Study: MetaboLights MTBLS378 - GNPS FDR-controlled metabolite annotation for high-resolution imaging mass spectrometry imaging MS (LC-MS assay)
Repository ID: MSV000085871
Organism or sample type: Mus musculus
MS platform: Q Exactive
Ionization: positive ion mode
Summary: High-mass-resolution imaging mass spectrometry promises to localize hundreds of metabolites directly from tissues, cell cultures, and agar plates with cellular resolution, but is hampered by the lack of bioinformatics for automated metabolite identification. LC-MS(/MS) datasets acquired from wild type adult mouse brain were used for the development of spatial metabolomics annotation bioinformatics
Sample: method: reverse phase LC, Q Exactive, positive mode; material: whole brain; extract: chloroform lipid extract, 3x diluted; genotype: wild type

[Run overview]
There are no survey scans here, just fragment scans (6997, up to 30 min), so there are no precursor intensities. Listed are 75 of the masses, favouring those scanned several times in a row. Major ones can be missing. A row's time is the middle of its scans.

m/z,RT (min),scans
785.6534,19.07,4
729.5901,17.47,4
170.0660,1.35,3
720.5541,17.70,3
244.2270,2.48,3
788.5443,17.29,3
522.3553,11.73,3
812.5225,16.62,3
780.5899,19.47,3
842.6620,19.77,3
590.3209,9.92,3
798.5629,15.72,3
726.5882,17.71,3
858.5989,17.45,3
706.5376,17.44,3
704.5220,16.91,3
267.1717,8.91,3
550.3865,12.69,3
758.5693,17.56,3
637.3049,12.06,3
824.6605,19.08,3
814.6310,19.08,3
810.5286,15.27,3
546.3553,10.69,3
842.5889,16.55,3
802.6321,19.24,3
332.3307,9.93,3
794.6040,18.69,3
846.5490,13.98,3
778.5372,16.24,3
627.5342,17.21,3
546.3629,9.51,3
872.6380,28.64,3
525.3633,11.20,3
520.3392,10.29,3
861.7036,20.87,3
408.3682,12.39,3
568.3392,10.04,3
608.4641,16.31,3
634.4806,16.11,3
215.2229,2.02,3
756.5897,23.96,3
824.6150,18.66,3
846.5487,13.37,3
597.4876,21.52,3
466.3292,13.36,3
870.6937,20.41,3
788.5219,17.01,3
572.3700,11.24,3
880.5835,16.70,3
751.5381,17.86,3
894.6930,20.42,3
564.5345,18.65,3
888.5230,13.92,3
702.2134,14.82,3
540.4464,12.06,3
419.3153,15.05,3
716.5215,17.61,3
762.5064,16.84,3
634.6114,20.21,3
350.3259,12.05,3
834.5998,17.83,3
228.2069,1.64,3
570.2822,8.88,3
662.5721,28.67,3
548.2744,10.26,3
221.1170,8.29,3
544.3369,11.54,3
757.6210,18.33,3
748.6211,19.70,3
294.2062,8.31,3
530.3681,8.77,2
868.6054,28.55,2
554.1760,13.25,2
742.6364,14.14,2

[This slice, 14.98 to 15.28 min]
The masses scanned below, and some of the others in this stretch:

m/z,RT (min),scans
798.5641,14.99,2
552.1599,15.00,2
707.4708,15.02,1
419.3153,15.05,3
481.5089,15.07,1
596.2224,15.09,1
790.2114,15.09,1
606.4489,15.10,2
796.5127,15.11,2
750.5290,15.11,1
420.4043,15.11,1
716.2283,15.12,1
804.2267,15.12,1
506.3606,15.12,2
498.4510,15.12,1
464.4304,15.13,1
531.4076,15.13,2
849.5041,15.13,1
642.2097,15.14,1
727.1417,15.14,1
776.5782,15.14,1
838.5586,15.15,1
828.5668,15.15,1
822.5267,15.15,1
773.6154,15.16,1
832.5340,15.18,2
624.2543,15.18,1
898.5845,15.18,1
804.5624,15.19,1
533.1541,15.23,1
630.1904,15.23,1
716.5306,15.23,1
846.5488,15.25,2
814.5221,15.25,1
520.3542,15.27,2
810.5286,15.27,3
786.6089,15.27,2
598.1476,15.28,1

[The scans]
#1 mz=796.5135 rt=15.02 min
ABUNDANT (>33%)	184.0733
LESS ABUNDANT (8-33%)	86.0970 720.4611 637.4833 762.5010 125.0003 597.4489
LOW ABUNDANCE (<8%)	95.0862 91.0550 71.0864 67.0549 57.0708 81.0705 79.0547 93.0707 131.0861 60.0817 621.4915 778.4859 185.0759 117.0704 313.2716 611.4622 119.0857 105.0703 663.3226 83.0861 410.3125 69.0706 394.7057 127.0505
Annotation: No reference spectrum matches. No formula scored well. Fragments with one fitting formula: 95.0862 C7H11+, 86.0970 C5H12N+.

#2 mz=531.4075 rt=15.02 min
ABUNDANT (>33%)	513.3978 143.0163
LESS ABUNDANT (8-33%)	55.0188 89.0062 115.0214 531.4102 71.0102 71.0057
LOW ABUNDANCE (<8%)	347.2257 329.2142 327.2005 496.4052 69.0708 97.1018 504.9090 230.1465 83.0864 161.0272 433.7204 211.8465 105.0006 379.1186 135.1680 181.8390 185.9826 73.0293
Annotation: Likely formula C30H58O5S ([M+H]+, ion C30H59O5S+). Likely class: Carboxylic acids and derivatives.
Annotated peaks:
- 55.0188 C3H3O+
- 89.0062 C3H5OS+
- 115.0214 C5H7OS+
- 143.0163 C6H7O2S+
- 347.2257 C18H35O4S+
- 513.3978 C30H57O4S+ (H2O lost)
- 531.4102 precursor
Candidates for C30H58O5S [M+H]+, with the chance of each:
- O=C(O)CCSCCC(=O)OCCCCCCCCCCCCCCCCCCCCCCCCO (in silico): 0.09
- CCCCCCCCCCCCOC(=O)CCSCCC(=O)OCCCCCCC(O)CCCCC: 0.04
- CCCCCCCCCCCCOC(=O)CCSCCC(=O)OCC(O)CCCCCCCCCC (in silico): 0.03
- other: 0.84

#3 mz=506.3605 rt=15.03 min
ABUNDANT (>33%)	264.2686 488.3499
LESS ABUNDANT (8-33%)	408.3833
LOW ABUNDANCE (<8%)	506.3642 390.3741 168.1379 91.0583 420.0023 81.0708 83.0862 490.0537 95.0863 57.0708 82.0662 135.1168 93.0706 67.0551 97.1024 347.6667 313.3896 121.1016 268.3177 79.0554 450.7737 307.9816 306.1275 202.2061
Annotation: Likely the lipid CerP 26:1;O2 (C26H52NO6P, [M+H]+).
Annotated peaks:
- 264.2686 C18H34N+
- 488.3499 C26H51NO5P+ (H2O lost)
- 506.3642 precursor

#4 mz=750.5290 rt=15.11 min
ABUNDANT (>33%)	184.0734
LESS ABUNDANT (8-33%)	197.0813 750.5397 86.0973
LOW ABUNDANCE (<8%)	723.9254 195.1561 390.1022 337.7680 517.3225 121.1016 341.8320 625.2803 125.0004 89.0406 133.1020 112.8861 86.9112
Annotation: The ion is C39H77NO10P+.
Annotated peaks:
- 86.0973 C5H12N+
- 121.1016 C9H13+
- 125.0004 C2H6O4P+
- 197.0813 C10H13O4+
- 750.5397 precursor

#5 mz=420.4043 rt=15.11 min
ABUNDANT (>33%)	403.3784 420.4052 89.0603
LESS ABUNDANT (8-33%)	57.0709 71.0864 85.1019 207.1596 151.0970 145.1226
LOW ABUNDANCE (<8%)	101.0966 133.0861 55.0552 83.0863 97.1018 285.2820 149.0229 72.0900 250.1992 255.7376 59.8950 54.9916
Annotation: [M+NH4]+ of C24H50O4; a weak lead is 2-[2-(2-octadecoxyethoxy)ethoxy]ethanol, CCCCCCCCCCCCCCCCCCOCCOCCOCCO or something close to it. Likely class: Organooxygen compounds.
Annotated peaks:
- 57.0709 C4H9+
- 71.0864 C5H11+
- 85.1019 C6H13+
- 101.0966 C6H13O+
- 145.1226 C8H17O2+
- 151.0970 C6H15O4+
- 207.1596 C10H23O4+
- 403.3784 C24H51O4+ (NH3 lost)
- 420.4052 precursor

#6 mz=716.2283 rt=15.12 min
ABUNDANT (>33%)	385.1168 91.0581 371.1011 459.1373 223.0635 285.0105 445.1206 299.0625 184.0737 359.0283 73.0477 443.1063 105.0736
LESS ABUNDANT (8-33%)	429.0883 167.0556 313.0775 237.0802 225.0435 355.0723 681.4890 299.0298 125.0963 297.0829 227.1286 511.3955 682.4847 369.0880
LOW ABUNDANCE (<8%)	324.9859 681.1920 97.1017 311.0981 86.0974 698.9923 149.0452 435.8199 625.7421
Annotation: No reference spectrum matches. No formula scored well. Fragments with one fitting formula: 149.0452 C5H9O5+, 97.1017 C7H13+, 86.0974 C5H12N+.

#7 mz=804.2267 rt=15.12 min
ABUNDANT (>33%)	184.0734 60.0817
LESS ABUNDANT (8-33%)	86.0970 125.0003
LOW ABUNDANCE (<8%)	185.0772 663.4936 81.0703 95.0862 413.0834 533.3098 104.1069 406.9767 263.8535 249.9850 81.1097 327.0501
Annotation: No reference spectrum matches. No formula scored well. Fragments with one fitting formula: 86.0970 C5H12N+, 60.0817 C3H10N+.

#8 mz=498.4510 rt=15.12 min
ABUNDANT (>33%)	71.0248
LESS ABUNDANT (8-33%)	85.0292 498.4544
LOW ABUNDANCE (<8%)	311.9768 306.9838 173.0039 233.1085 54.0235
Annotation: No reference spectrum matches. No formula scored well. Fragments with one fitting formula: 85.0292 C4H5O2+, 71.0248 C2H3N2O+.

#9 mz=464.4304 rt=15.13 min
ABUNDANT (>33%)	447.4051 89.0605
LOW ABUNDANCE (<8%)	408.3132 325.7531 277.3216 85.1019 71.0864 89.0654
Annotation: Likely formula C26H54O5 ([M+NH4]+, ion C26H58NO5+).
Annotated peaks:
- 71.0864 C5H11+
- 85.1019 C6H13+
- 447.4051 C26H55O5+ (NH3 lost)
Candidates for C26H54O5 [M+NH4]+, with the chance of each:
- 2-[2-[2-(2-octadecoxyethoxy)ethoxy]ethoxy]ethanol, CCCCCCCCCCCCCCCCCCOCCOCCOCCOCCO: 0.48
- 2-[2-(2-methoxy-3-octadecoxypropoxy)ethoxy]ethanol, CCCCCCCCCCCCCCCCCCOCC(COCCOCCO)OC: 0.04
- other: 0.48

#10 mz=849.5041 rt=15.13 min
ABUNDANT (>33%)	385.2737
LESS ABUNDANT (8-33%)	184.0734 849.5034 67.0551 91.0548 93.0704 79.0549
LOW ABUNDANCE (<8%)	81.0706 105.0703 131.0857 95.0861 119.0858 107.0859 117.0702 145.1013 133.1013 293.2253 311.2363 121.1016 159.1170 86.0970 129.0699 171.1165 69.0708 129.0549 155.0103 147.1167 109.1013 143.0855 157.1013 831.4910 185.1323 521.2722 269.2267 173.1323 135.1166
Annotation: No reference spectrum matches. No formula scored well. Fragments with one fitting formula: 131.0857 C10H11+, 119.0858 C9H11+, 117.0702 C9H9+, 107.0859 C8H11+, 105.0703 C8H9+, 95.0861 C7H11+, 93.0704 C7H9+, 91.0548 C7H7+, 81.0706 C6H9+, 79.0549 C6H7+, 67.0551 C5H7+.

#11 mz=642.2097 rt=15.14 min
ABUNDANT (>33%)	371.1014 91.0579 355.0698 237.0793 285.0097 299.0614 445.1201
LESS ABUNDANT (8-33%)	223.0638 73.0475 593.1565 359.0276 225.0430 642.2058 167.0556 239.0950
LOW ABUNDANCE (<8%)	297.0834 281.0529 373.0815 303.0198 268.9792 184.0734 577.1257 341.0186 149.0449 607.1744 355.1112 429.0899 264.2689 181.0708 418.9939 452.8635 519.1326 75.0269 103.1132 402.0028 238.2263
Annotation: Likely siloxane background ion.

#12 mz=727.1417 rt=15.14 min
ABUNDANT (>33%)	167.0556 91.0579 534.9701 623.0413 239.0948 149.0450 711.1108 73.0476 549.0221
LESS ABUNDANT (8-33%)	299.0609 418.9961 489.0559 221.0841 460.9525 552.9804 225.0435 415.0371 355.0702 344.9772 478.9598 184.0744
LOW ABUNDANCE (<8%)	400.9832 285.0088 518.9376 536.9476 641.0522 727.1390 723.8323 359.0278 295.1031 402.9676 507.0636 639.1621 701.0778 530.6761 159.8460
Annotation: Likely siloxane background ion.

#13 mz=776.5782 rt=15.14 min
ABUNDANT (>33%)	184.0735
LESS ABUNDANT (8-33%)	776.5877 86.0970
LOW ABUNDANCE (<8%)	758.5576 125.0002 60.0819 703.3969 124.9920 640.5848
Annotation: Likely formula C42H82NO9P ([M+H]+, ion C42H83NO9P+).
Annotated peaks:
- 86.0970 C5H12N+
- 125.0002 C2H6O4P+
- 776.5877 precursor

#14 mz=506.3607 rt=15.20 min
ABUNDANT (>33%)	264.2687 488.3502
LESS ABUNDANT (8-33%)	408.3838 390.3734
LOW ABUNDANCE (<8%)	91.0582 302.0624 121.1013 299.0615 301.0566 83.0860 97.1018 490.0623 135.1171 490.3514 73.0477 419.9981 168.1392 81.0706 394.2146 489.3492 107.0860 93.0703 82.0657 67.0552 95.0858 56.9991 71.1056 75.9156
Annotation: Likely the lipid CerP 26:1;O2 (C26H52NO6P, [M+H]+).
Annotated peaks:
- 264.2687 C18H34N+
- 408.3838 C26H50NO2+ (H3PO4 lost)
- 488.3502 C26H51NO5P+ (H2O lost)

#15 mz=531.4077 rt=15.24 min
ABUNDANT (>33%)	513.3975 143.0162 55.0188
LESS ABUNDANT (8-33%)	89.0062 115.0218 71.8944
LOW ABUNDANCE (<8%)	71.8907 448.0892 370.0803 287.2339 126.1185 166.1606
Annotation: Likely formula C30H58O5S ([M+H]+, ion C30H59O5S+).
Annotated peaks:
- 55.0188 C3H3O+
- 89.0062 C3H5OS+
- 115.0218 C5H7OS+
- 143.0162 C6H7O2S+
- 513.3975 C30H57O4S+ (H2O lost)
Candidates for C30H58O5S [M+H]+, with the chance of each:
- O=C(O)CCSCCC(=O)OCCCCCCCCCCCCCCCCCCCCCCCCO (in silico): 0.09
- CCCCCCCCCCCCOC(=O)CCSCCC(=O)OCCCCCCC(O)CCCCC: 0.04
- CCCCCCCCCCCCOC(=O)CCSCCC(=O)OCC(O)CCCCCCCCCC (in silico): 0.03
- other: 0.84

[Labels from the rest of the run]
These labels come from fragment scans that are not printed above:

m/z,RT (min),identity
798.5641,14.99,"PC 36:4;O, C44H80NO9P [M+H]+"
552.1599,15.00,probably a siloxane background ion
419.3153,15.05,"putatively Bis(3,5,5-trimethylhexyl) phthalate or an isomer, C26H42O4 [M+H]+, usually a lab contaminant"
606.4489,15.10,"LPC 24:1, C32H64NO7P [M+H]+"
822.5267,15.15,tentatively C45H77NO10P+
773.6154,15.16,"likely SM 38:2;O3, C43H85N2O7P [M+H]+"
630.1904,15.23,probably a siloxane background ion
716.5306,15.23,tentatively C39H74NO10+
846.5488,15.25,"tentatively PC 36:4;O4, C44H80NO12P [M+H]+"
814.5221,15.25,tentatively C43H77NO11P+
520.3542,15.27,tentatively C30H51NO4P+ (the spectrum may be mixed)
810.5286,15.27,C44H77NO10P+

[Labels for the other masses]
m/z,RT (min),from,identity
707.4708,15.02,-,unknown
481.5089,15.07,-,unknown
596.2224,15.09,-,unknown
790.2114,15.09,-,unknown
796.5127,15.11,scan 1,unknown
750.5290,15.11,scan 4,C39H77NO10P+
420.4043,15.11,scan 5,"tentatively 2-[2-(2-octadecoxyethoxy)ethoxy]ethanol or an isomer, C24H50O4 [M+NH4]+, usually a lab contaminant"
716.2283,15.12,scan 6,unknown
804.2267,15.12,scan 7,unknown
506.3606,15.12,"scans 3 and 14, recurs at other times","likely CerP 26:1;O2, C26H52NO6P [M+H]+, often an added standard (perhaps background, or a peak's tail)"
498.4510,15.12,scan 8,unknown
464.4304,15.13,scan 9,probably C26H54O5 [M+NH4]+
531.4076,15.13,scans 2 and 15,probably C30H58O5S [M+H]+
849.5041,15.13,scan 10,unknown
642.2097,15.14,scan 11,probably a siloxane background ion
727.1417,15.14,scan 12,probably a siloxane background ion
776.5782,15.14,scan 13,probably C42H82NO9P [M+H]+
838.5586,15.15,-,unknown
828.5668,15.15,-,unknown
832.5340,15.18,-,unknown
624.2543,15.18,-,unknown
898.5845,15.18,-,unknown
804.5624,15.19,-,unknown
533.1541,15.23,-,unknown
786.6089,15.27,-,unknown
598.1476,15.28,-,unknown